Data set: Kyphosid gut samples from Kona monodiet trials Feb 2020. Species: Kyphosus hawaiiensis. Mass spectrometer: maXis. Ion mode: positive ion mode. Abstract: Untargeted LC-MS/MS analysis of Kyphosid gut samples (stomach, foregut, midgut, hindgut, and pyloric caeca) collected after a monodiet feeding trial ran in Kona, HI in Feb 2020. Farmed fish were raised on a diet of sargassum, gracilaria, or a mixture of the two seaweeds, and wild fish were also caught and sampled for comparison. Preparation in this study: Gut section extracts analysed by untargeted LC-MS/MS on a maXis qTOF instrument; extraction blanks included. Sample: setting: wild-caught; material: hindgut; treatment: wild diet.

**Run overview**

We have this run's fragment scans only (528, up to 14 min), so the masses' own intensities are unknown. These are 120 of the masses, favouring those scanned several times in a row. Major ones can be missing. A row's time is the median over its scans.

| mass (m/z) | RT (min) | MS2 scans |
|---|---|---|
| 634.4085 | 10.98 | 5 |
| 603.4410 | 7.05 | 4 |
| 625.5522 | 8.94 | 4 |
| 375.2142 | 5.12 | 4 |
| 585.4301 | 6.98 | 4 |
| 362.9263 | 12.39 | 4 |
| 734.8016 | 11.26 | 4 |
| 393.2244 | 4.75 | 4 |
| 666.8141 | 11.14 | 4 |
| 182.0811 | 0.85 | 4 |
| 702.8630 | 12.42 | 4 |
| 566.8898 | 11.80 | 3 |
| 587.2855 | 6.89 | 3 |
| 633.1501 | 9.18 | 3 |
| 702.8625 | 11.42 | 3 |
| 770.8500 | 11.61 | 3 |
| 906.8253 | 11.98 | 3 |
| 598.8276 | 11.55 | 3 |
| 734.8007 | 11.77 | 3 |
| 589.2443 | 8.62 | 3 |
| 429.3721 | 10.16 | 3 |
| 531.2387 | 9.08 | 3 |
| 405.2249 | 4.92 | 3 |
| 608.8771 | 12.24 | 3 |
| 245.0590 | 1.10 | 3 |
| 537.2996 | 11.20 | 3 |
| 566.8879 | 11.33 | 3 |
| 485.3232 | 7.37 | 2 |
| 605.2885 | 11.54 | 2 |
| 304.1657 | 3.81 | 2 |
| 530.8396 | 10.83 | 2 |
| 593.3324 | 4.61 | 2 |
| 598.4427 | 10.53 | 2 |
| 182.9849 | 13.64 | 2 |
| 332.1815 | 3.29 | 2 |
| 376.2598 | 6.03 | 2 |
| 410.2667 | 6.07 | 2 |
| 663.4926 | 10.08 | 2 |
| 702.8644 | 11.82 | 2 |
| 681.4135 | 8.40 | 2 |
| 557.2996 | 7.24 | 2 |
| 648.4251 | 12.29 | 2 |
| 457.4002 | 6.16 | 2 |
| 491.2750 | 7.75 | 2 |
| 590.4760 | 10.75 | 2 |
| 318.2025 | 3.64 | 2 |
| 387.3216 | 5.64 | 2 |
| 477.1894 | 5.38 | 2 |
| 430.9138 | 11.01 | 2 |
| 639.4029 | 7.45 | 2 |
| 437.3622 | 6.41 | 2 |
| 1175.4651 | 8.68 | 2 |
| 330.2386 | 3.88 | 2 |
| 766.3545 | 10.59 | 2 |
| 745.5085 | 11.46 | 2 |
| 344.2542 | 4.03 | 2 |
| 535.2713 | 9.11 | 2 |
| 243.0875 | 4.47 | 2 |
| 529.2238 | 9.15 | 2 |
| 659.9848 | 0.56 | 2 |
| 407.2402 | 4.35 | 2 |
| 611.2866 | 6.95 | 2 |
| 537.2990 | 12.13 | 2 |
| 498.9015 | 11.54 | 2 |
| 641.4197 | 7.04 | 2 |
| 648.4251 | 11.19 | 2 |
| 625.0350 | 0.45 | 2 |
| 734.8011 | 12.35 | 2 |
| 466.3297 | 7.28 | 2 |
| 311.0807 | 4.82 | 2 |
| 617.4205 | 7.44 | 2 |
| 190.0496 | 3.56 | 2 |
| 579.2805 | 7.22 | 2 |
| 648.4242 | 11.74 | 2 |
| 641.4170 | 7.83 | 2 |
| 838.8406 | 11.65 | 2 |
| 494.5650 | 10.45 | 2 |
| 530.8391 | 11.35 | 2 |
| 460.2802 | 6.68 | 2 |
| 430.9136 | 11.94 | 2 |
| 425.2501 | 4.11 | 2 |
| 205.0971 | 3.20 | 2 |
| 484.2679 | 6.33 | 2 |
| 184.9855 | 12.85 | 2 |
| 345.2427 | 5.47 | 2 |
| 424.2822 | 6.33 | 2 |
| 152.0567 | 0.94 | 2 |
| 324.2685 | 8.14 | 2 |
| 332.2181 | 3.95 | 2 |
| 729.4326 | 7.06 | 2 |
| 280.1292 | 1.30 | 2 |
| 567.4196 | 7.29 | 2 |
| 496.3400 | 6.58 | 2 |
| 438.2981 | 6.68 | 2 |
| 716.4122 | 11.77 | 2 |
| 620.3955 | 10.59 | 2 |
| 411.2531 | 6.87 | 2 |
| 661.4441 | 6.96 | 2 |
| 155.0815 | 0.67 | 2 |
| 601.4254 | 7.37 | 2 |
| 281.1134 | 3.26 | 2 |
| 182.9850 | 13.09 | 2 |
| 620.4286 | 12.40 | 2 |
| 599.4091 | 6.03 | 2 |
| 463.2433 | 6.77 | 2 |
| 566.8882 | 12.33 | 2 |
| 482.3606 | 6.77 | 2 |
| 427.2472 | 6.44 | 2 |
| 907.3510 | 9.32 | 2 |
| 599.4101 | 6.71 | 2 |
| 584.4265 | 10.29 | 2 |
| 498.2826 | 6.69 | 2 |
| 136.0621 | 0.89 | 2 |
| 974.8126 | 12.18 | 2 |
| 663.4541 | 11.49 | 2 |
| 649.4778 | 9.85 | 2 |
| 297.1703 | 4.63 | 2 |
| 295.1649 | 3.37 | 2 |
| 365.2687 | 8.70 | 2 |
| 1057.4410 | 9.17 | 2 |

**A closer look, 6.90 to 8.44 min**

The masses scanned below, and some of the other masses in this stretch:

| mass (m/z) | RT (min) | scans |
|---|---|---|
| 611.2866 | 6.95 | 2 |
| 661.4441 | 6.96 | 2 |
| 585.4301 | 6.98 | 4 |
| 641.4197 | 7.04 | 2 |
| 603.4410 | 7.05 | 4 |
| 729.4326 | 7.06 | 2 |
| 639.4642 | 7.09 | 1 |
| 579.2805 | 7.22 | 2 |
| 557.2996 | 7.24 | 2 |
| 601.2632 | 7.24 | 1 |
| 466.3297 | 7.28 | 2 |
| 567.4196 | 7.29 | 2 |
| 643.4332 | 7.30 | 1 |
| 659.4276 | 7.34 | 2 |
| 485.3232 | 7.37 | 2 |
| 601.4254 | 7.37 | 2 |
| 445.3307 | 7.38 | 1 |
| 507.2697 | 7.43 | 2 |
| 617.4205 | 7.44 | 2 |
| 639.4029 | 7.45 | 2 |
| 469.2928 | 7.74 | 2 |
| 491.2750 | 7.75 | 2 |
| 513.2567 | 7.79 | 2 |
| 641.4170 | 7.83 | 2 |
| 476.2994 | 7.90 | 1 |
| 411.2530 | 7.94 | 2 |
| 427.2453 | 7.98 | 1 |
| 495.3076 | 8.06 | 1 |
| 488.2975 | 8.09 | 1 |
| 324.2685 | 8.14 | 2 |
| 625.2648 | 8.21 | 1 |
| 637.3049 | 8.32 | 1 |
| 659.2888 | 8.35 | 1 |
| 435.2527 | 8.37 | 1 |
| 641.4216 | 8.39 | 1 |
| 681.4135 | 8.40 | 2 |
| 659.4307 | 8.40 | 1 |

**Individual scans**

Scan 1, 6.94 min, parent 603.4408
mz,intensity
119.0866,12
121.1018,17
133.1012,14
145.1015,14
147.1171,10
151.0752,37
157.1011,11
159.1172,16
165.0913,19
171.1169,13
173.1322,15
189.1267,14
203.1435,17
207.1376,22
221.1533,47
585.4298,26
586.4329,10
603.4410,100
Best ion formula, uncertain: C40H59O4+. Likely class: Prenol lipids.
Assigned peaks:
603.4410 C40H59O4+ (precursor)
585.4298 C40H57O3+ loss of H2O
221.1533 C14H21O2+
207.1376 C13H19O2+
203.1435 C14H19O+
173.1322 C13H17+
171.1169 C13H15+
165.0913 C10H13O2+
159.1172 C12H15+
157.1011 C12H13+
151.0752 C9H11O2+
147.1171 C11H15+
145.1015 C11H13+
133.1012 C10H13+
121.1018 C9H13+
119.0866 C9H11+

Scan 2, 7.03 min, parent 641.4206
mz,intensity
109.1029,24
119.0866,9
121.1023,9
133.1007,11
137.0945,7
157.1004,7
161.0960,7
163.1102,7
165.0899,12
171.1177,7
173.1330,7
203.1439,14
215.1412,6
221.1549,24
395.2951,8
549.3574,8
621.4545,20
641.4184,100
[M+H-H2O]+ of C42H58O6; a weak lead is Fucoxanthin, CC(=O)OC1CC(C)(C)C(=C=CC(C)=CC=CC(C)=CC=CC=C(C)C=CC=C(C)C(=O)CC23OC2(C)CC(O)CC3(C)C)C(C)(O)C1 or something close to it.

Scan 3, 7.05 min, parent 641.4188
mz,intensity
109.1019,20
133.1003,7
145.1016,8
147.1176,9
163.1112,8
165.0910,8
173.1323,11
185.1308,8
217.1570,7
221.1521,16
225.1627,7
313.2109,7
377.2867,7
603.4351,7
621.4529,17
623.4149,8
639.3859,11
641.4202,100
Composition C42H57O5+; not identified further. This scan alone may not settle the call.

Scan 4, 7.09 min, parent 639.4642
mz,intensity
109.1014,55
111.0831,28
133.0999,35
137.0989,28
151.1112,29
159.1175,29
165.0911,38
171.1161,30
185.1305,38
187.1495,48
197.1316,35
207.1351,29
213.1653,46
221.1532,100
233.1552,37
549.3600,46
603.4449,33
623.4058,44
Mass differences fit 2 H2O to 603.4449. Small ions: 159.1175 C12H15+, 109.1014 C8H13+. No confident formula. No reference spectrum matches.

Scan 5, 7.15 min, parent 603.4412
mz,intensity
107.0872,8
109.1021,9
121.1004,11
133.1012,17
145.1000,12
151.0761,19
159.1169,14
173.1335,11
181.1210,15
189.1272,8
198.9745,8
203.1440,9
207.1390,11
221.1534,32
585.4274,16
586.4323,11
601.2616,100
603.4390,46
Small ions: 159.1169 C12H15+, 151.0761 C9H11O2+, 133.1012 C10H13+. No confident formula. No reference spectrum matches.

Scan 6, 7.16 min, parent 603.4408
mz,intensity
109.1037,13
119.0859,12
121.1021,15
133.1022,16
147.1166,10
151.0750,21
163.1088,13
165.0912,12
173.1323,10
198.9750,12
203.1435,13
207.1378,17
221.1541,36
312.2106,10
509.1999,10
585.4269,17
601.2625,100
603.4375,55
Small ions: 173.1323 C13H17+, 147.1166 C11H15+, 119.0859 C9H11+. No confident formula. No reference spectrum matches.

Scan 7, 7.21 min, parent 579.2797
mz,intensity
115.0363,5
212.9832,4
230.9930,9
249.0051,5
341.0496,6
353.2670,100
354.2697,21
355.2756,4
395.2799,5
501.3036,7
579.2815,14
Likely the lipid SQMG 16:0 (C25H48O11S, [M+Na]+).
Assigned peaks:
579.2815 C25H48NaO11S+ (precursor)
501.3036 C24H46NaO9+ loss of CH2O2S
395.2799 C23H39O5+
353.2670 C19H38NaO4+
249.0051 C6H10NaO7S+
115.0363 C3H8NaO3+

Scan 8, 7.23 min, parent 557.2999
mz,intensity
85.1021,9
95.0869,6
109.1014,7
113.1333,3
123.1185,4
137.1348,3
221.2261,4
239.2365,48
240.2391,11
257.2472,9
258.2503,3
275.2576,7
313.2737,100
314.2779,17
Appears at about the same time as scan 7, and the two masses fit one molecule, C25H48O11S, as [M+Na]+ there and [M+H]+ here. A weak lead: SQMG 16:0, C25H48O11S, [M+H]+.
Assigned peaks:
313.2737 C19H37O3+
275.2576 C16H35O3+
257.2472 C16H33O2+
239.2365 C16H31O+
221.2261 C16H29+
109.1014 C8H13+
85.1021 C6H13+

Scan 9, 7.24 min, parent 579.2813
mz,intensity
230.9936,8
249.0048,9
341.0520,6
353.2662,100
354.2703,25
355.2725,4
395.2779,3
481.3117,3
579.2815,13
Likely the lipid SQMG 16:0 (C25H48O11S, [M+Na]+).
Assigned peaks:
579.2815 C25H48NaO11S+ (precursor)
353.2662 C19H38NaO4+
341.0520 C9H18NaO10S+
249.0048 C6H10NaO7S+

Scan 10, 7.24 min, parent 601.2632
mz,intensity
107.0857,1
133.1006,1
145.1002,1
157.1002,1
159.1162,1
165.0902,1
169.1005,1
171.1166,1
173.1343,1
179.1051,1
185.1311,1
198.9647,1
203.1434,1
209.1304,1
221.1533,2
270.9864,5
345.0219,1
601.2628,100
Appears at about the same time as scan 7, and together they fit one molecule, C25H48O11S, as [M+Na]+ there and [M+2Na-H]+ here. Going by this scan only: Best ion formula, uncertain: C30H42NaO11+. This scan alone may not settle the call.
Assigned peaks:
601.2628 C30H42NaO11+ (precursor)
345.0219 C14H10NaO9+
221.1533 C14H21O2+
203.1434 C14H19O+
179.1051 C9H16NaO2+
171.1166 C13H15+
169.1005 C13H13+
159.1162 C12H15+
133.1006 C10H13+
107.0857 C8H11+

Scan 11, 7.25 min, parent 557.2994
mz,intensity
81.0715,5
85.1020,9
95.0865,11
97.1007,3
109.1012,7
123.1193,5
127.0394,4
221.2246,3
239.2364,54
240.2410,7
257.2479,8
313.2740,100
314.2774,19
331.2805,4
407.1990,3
Comes out with scan 7, and together they fit one molecule, C25H48O11S, as [M+Na]+ there and [M+H]+ here. A weak lead: SQMG 16:0, C25H48O11S, [M+H]+.
Assigned peaks:
313.2740 C19H37O3+
257.2479 C16H33O2+
239.2364 C16H31O+
127.0394 C6H7O3+
109.1012 C8H13+
95.0865 C7H11+
85.1020 C6H13+

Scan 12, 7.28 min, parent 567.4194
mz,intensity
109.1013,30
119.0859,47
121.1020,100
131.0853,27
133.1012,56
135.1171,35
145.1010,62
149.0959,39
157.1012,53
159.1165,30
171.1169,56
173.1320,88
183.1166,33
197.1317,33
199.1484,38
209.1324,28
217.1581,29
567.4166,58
Small ions: 171.1169 C13H15+, 157.1012 C12H13+, 145.1010 C11H13+, 135.1171 C10H15+, 133.1012 C10H13+, 131.0853 C10H11+, 121.1020 C9H13+, 119.0859 C9H11+, 109.1013 C8H13+. No confident formula. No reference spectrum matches.

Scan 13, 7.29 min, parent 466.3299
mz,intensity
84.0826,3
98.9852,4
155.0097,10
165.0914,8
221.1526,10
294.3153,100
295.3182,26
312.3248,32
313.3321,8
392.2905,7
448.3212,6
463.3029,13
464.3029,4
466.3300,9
C23H49NO6P+; most likely C23H48NO6P as [M+H]+. No structure assigned. This scan alone may not settle the call.
Assigned peaks:
466.3300 C23H49NO6P+ (precursor)
294.3153 C20H40N+
165.0914 C10H13O2+
155.0097 C3H8O5P+
98.9852 H4O4P+

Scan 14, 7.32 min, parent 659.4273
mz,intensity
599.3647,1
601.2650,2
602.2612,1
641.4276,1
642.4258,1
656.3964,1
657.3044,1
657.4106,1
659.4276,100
Best ion formula, uncertain: C40H60NaO6+.

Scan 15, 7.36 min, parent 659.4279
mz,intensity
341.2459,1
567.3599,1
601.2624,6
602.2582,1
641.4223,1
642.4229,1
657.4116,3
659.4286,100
Best ion formula, uncertain: C40H60NaO6+.

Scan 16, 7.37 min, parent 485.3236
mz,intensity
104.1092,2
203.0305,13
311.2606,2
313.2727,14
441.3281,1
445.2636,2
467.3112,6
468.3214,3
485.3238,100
Best ion formula, uncertain: C28H46NaO5+. Another ion of the same compound would help confirm this.

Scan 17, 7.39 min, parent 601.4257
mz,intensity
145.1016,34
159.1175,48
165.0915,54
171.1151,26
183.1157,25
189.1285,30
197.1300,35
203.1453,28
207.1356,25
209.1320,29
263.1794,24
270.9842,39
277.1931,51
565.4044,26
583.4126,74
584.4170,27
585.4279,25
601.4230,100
Best ion formula, uncertain: C40H57O4+.

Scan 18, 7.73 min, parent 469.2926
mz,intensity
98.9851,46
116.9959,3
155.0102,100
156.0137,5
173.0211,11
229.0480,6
A weak lead: LPG O-16:1, C22H45O8P, [M+H]+.
Assigned peaks:
229.0480 C6H14O7P+
173.0211 C3H10O6P+
155.0102 C3H8O5P+
98.9851 H4O4P+

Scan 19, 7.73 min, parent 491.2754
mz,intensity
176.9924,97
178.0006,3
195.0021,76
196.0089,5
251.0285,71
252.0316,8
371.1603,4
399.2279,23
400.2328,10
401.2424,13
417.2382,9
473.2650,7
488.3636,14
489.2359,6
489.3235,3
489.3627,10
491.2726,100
Comes out with scan 18, and the two masses fit one molecule, C22H45O8P, as [M+H]+ there and [M+Na]+ here. A weak lead: LPG O-16:1, C22H45O8P, [M+Na]+.

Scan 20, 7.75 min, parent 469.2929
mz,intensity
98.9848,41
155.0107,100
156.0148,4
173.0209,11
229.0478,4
A weak lead: LPG O-16:1, C22H45O8P, [M+H]+.
Assigned peaks:
173.0209 C3H10O6P+
155.0107 C3H8O5P+
98.9848 H4O4P+

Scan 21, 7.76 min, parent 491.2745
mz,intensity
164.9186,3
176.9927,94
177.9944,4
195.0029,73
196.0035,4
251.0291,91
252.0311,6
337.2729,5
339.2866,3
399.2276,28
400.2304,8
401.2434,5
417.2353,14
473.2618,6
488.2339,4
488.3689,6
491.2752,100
Appears at about the same time as scan 18, and the two masses fit one molecule, C22H45O8P, as [M+H]+ there and [M+Na]+ here. A weak lead: LPG O-16:1, C22H45O8P, [M+Na]+.
Assigned peaks:
491.2752 C22H45NaO8P+ (precursor)
401.2434 C19H39NaO5P+ loss of C3H6O3
399.2276 C19H37NaO5P+ loss of C3H8O3
337.2729 C19H38NaO3+
251.0291 C6H13NaO7P+
195.0029 C3H9NaO6P+
176.9927 C3H7NaO5P+

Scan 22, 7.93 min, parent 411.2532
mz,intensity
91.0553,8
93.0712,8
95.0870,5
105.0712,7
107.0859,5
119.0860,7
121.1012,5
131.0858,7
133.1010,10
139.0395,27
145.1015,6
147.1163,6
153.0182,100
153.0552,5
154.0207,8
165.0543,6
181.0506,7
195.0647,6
[M+H]+ of C26H34O4; a weak lead is CCC=CCC=CCC=CCC=CCC=CCCCC(=O)c1c(O)cc(O)cc1O or something close to it.
Ranked candidates:
0.31 CCC=CCC=CCC=CCC=CCC=CCCCC(=O)c1c(O)cc(O)cc1O as [M+H]+
0.03 CCCC(O)CC=CCC=CCC=CCC=CCCCC(=O)c1c(O)cc(O)cc1O as [M+H-H2O]+
0.66 other
Assigned peaks:
195.0647 C10H11O4+
181.0506 C9H9O4+
165.0543 C9H9O3+
153.0552 C8H9O3+
153.0182 C7H5O4+
147.1163 C11H15+
145.1015 C11H13+
139.0395 C7H7O3+
133.1010 C10H13+
131.0858 C10H11+
121.1012 C9H13+
119.0860 C9H11+
107.0859 C8H11+
91.0553 C7H7+

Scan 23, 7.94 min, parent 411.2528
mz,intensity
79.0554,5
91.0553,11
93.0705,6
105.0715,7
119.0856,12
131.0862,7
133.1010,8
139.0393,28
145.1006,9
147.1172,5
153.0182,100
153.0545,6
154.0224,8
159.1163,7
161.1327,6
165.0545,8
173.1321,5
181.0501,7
[M+H]+ of C26H34O4; a weak lead is CCC=CCC=CCC=CCC=CCC=CCCCC(=O)c1c(O)cc(O)cc1O or something close to it.
Ranked candidates:
0.31 CCC=CCC=CCC=CCC=CCC=CCCCC(=O)c1c(O)cc(O)cc1O as [M+H]+
0.03 CCCC(O)CC=CCC=CCC=CCC=CCCCC(=O)c1c(O)cc(O)cc1O as [M+H-H2O]+
0.66 other
Assigned peaks:
181.0501 C9H9O4+
173.1321 C13H17+
165.0545 C9H9O3+
161.1327 C12H17+
159.1163 C12H15+
153.0545 C8H9O3+
153.0182 C7H5O4+
147.1172 C11H15+
145.1006 C11H13+
139.0393 C7H7O3+
133.1010 C10H13+
131.0862 C10H11+
119.0856 C9H11+
93.0705 C7H9+
91.0553 C7H7+

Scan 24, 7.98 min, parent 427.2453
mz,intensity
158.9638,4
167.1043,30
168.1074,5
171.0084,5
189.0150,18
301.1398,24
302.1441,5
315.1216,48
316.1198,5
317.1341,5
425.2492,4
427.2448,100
Best ion formula, uncertain: C24H36NaO5+. This scan alone may not settle the call.
Assigned peaks:
427.2448 C24H36NaO5+ (precursor)
315.1216 C16H20NaO5+
167.1043 C8H16NaO2+

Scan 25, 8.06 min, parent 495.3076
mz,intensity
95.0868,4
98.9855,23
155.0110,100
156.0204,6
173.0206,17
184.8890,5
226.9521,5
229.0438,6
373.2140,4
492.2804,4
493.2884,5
Best ion formula, uncertain: C24H48O8P+. This scan alone may not settle the call.
Assigned peaks:
173.0206 C3H10O6P+
155.0110 C3H8O5P+

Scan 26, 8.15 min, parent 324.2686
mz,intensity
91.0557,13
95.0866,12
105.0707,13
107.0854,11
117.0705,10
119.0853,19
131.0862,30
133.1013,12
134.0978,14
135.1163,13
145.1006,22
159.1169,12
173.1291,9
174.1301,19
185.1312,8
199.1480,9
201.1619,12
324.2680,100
Small ions: 159.1169 C12H15+, 133.1013 C10H13+, 131.0862 C10H11+, 119.0853 C9H11+, 117.0705 C9H9+, 107.0854 C8H11+. No confident formula. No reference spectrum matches.

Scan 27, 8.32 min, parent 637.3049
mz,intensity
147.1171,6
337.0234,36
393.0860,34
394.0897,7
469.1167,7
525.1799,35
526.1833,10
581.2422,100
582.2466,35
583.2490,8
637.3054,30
Best ion formula, uncertain: C33H51O8P2+.
Ranked candidates for C33H50O8P2 [M+H]+:
0.47 CC(C)(C)c1ccc(OP2(=O)OCC3(CO2)COP(=O)(Oc2ccc(C(C)(C)C)cc2C(C)(C)C)OC3)c(C(C)(C)C)c1
0.53 other
Assigned peaks:
637.3054 C33H51O8P2+ (precursor)
581.2422 C29H43O8P2+ loss of C4H8
525.1799 C25H35O8P2+
393.0860 C15H23O8P2+
337.0234 C11H15O8P2+
147.1171 C11H15+

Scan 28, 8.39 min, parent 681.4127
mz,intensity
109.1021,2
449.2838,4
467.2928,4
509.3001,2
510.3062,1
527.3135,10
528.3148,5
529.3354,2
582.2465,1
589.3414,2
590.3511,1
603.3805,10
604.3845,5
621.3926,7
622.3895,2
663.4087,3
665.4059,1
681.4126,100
[M+Na]+ of C42H58O6, probably Fucoxanthin, CC(=O)OC1CC(C)(C)C(=C=CC(C)=CC=CC(C)=CC=CC=C(C)C=CC=C(C)C(=O)CC23OC2(C)CC(O)CC3(C)C)C(C)(O)C1. Likely class: Prenol lipids.
Ranked candidates for C42H58O6 [M+Na]+:
0.80 Fucoxanthin, CC(=O)OC1CC(C)(C)C(=C=CC(C)=CC=CC(C)=CC=CC=C(C)C=CC=C(C)C(=O)CC23OC2(C)CC(O)CC3(C)C)C(C)(O)C1
0.03 CC(=O)OC1CC(C)(C)C2(C=CC(C)=CC=CC(C)=CC=CC=C(C)C=CC=C(C)C(=O)CC34OC3(C)CC(O)CC4(C)C)OC2(C)C1
0.17 other
Assigned peaks:
681.4126 C42H58NaO6+ (precursor)
621.3926 C40H54NaO4+ loss of C2H4O2
603.3805 C40H52NaO3+ loss of C2H6O3
527.3135 C33H44NaO4+
467.2928 C31H40NaO2+
109.1021 C8H13+

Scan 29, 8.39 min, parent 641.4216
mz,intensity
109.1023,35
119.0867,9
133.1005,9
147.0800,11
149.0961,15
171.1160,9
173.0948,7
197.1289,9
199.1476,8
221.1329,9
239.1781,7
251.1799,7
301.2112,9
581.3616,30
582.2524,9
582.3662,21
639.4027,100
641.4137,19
Composition C42H57O5+; not identified further.

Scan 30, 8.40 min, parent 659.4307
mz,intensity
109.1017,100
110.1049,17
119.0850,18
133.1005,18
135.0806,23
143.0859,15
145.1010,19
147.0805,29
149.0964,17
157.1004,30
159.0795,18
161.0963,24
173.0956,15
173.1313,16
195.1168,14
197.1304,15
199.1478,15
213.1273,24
Elutes with scan 28, and together they fit one molecule, C42H58O6, as [M+Na]+ there and [M+H]+ here. [M+H]+ of C42H58O6, probably Fucoxanthin, CC(=O)OC1CC(C)(C)C(=C=CC(C)=CC=CC(C)=CC=CC=C(C)C=CC=C(C)C(=O)CC23OC2(C)CC(O)CC3(C)C)C(C)(O)C1.
Ranked candidates for C42H58O6 [M+H]+:
0.85 Fucoxanthin, CC(=O)OC1CC(C)(C)C(=C=CC(C)=CC=CC(C)=CC=CC=C(C)C=CC=C(C)C(=O)CC23OC2(C)CC(O)CC3(C)C)C(C)(O)C1
0.15 other
Assigned peaks:
213.1273 C15H17O+
199.1478 C15H19+
195.1168 C15H15+
173.0956 C12H13O+
161.0963 C11H13O+
149.0964 C10H13O+
147.0805 C10H11O+
145.1010 C11H13+
143.0859 C11H11+
135.0806 C9H11O+
133.1005 C10H13+
119.0850 C9H11+
109.1017 C8H13+

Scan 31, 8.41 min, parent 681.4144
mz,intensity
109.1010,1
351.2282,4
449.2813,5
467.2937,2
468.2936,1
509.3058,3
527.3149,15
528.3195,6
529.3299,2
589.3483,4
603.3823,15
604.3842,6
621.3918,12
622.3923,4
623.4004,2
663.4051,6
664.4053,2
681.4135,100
[M+Na]+ of C42H58O6, probably Fucoxanthin, CC(=O)OC1CC(C)(C)C(=C=CC(C)=CC=CC(C)=CC=CC=C(C)C=CC=C(C)C(=O)CC23OC2(C)CC(O)CC3(C)C)C(C)(O)C1.
Ranked candidates for C42H58O6 [M+Na]+:
0.80 Fucoxanthin, CC(=O)OC1CC(C)(C)C(=C=CC(C)=CC=CC(C)=CC=CC=C(C)C=CC=C(C)C(=O)CC23OC2(C)CC(O)CC3(C)C)C(C)(O)C1
0.03 CC(=O)OC1CC(C)(C)C2(C=CC(C)=CC=CC(C)=CC=CC=C(C)C=CC=C(C)C(=O)CC34OC3(C)CC(O)CC4(C)C)OC2(C)C1
0.17 other
Assigned peaks:
681.4135 C42H58NaO6+ (precursor)
663.4051 C42H56NaO5+ loss of H2O
621.3918 C40H54NaO4+ loss of C2H4O2
529.3299 C33H46NaO4+
509.3058 C35H41O3+
449.2813 C31H38NaO+
109.1010 C8H13+

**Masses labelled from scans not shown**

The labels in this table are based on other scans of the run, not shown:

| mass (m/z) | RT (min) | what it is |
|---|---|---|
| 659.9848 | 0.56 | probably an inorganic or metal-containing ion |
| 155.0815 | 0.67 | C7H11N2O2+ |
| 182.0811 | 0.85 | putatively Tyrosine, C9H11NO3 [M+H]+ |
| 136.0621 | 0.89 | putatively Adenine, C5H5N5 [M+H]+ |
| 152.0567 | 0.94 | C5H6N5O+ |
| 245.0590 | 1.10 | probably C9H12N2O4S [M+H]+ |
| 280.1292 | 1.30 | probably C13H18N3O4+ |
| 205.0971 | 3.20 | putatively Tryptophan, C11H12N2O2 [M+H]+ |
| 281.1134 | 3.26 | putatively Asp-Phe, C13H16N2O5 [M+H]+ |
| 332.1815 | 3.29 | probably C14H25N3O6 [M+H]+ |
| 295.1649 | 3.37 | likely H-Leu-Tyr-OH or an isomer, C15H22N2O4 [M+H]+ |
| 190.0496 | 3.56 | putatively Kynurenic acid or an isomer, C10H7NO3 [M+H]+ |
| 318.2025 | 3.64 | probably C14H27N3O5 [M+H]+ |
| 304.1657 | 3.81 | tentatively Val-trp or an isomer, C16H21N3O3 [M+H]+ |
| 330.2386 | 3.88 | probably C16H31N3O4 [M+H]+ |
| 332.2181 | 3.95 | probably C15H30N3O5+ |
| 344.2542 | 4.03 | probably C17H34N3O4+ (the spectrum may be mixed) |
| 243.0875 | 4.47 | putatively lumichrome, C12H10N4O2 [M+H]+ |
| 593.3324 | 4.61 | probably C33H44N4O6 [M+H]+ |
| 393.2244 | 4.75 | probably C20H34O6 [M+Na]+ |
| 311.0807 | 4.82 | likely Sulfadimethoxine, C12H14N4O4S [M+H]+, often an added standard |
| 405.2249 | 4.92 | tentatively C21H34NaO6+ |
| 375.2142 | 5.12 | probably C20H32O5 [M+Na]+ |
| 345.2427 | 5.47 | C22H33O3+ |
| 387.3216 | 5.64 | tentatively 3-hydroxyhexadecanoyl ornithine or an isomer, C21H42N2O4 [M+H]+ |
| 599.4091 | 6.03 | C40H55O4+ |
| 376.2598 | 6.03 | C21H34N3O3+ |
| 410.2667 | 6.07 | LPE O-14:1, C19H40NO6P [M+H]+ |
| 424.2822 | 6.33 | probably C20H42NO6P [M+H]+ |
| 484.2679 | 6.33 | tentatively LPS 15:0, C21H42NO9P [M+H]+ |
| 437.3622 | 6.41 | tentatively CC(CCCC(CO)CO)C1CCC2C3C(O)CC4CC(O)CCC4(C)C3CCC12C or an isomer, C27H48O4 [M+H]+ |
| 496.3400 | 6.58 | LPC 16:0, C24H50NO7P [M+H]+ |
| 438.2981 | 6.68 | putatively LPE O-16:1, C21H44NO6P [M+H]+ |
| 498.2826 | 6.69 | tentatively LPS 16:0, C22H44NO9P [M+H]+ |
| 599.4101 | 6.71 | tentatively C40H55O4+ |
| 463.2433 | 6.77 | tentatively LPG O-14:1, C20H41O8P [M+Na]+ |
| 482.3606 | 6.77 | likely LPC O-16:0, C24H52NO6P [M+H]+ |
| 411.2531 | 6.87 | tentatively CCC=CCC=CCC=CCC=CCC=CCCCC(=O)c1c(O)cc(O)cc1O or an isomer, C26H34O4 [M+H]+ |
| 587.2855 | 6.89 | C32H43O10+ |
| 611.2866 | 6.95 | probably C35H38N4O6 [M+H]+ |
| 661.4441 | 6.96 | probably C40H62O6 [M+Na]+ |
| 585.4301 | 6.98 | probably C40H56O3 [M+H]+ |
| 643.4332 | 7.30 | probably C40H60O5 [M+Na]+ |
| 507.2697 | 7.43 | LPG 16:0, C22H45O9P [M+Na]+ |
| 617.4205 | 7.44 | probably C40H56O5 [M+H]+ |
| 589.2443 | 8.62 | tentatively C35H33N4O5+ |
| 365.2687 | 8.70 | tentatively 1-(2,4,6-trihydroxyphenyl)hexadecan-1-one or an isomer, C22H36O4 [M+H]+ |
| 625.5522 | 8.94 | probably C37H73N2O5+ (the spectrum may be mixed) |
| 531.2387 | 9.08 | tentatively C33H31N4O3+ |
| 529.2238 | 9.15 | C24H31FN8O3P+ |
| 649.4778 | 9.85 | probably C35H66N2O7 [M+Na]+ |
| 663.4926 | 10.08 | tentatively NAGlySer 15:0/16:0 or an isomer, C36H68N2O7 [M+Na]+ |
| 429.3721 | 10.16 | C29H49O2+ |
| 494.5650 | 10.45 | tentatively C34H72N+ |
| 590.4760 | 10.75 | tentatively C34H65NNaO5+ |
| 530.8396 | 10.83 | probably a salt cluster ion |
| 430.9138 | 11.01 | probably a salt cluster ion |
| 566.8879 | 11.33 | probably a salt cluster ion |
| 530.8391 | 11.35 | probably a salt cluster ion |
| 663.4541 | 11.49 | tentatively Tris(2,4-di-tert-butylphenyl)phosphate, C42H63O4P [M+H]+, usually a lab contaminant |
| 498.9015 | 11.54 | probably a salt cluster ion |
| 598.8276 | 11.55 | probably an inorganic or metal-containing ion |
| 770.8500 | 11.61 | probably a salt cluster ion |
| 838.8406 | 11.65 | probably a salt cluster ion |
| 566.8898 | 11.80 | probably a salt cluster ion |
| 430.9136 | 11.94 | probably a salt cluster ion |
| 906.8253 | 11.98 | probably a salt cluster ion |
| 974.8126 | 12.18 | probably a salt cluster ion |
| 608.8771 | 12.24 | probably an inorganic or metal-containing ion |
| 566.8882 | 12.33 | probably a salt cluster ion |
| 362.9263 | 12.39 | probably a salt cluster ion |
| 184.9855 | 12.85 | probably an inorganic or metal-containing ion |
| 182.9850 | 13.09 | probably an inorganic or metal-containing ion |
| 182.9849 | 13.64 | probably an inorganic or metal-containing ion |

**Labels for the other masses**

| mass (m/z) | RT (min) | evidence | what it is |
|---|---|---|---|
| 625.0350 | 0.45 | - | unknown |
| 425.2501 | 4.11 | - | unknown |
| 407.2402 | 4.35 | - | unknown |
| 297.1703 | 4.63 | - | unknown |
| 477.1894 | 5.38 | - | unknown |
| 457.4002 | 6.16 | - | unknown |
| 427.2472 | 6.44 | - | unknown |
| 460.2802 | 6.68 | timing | probably [M+Na]+ of the molecule that gives 438.2981 (putatively LPE O-16:1) |
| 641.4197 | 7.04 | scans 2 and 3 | tentatively Fucoxanthin or an isomer, C42H58O6 [M+H-H2O]+ |
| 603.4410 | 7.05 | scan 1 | tentatively C40H59O4+ |
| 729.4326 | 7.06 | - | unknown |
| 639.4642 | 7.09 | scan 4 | unknown |
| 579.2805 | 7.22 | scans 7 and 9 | likely SQMG 16:0, C25H48O11S [M+Na]+ |
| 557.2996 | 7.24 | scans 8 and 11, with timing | probably [M+H]+ of the molecule that gives 579.2805 (likely SQMG 16:0) |
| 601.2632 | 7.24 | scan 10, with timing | tentatively C30H42NaO11+, though it may just be [M+2Na-H]+ of the molecule that gives 579.2805 (likely SQMG 16:0) |
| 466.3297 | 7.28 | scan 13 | probably C23H48NO6P [M+H]+ |
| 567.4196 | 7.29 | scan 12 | unknown |
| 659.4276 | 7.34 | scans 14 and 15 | tentatively C40H60NaO6+ |
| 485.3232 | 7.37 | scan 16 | tentatively C28H46NaO5+ |
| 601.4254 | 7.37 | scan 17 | tentatively C40H57O4+ |
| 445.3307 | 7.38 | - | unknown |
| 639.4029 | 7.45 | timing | probably [M+Na]+ of the molecule that gives 617.4205 (C40H56O5) |
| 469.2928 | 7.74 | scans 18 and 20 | tentatively LPG O-16:1, C22H45O8P [M+H]+ |
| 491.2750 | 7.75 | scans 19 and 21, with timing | probably [M+Na]+ of the molecule that gives 469.2928 (tentatively LPG O-16:1) |
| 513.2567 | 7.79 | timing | probably [M+2Na-H]+ of the molecule that gives 469.2928 (tentatively LPG O-16:1) |
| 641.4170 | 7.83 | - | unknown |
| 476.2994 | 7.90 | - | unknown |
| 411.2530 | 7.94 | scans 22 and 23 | tentatively CCC=CCC=CCC=CCC=CCC=CCCCC(=O)c1c(O)cc(O)cc1O or an isomer, C26H34O4 [M+H]+ |
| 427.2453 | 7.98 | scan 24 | tentatively C24H36NaO5+ |
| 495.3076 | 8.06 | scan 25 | tentatively C24H48O8P+ |
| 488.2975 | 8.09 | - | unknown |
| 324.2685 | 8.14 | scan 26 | unknown |
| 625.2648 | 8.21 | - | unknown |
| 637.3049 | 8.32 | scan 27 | tentatively C33H51O8P2+ |
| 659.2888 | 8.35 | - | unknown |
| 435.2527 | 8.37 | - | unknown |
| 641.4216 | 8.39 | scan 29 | probably C42H57O5+ |
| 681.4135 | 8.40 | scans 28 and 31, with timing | probably [M+Na]+ of the molecule that gives 659.4307 (likely Fucoxanthin) |
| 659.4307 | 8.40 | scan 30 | likely Fucoxanthin, C42H58O6 [M+H]+ |
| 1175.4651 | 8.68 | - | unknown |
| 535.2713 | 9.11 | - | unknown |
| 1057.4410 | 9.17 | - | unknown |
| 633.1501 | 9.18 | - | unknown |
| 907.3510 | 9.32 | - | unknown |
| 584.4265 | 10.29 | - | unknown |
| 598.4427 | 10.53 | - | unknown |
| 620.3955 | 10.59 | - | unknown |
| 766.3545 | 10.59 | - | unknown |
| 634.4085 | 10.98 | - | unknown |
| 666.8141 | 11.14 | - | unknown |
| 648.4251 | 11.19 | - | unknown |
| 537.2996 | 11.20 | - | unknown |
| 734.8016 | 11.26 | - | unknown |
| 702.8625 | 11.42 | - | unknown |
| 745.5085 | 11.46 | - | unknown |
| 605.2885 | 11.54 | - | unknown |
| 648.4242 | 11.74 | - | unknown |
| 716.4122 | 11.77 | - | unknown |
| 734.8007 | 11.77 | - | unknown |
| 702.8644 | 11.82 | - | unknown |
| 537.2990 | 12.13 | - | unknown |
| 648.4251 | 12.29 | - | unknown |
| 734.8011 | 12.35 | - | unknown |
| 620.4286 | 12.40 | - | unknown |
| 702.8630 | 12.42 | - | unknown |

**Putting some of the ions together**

- At 6.68 min, 2 masses probably come from one molecule, putatively LPE O-16:1 (C21H44NO6P): 438.2981 [M+H]+ and 460.2802 [M+Na]+.
- At 7.22 min, 2 masses probably come from one molecule, likely SQMG 16:0 (C25H48O11S): 579.2805 [M+Na]+ and 557.2996 [M+H]+.
- At 7.44 min, 2 masses probably come from one molecule, C40H56O5: 617.4205 [M+H]+ and 639.4029 [M+Na]+.
- At 7.74 min, 3 masses probably come from one molecule, tentatively LPG O-16:1 (C22H45O8P): 469.2928 [M+H]+, 491.2750 [M+Na]+ and 513.2567 [M+2Na-H]+.
- At 8.40 min, 2 masses probably come from one molecule, likely Fucoxanthin (C42H58O6): 659.4307 [M+H]+ and 681.4135 [M+Na]+.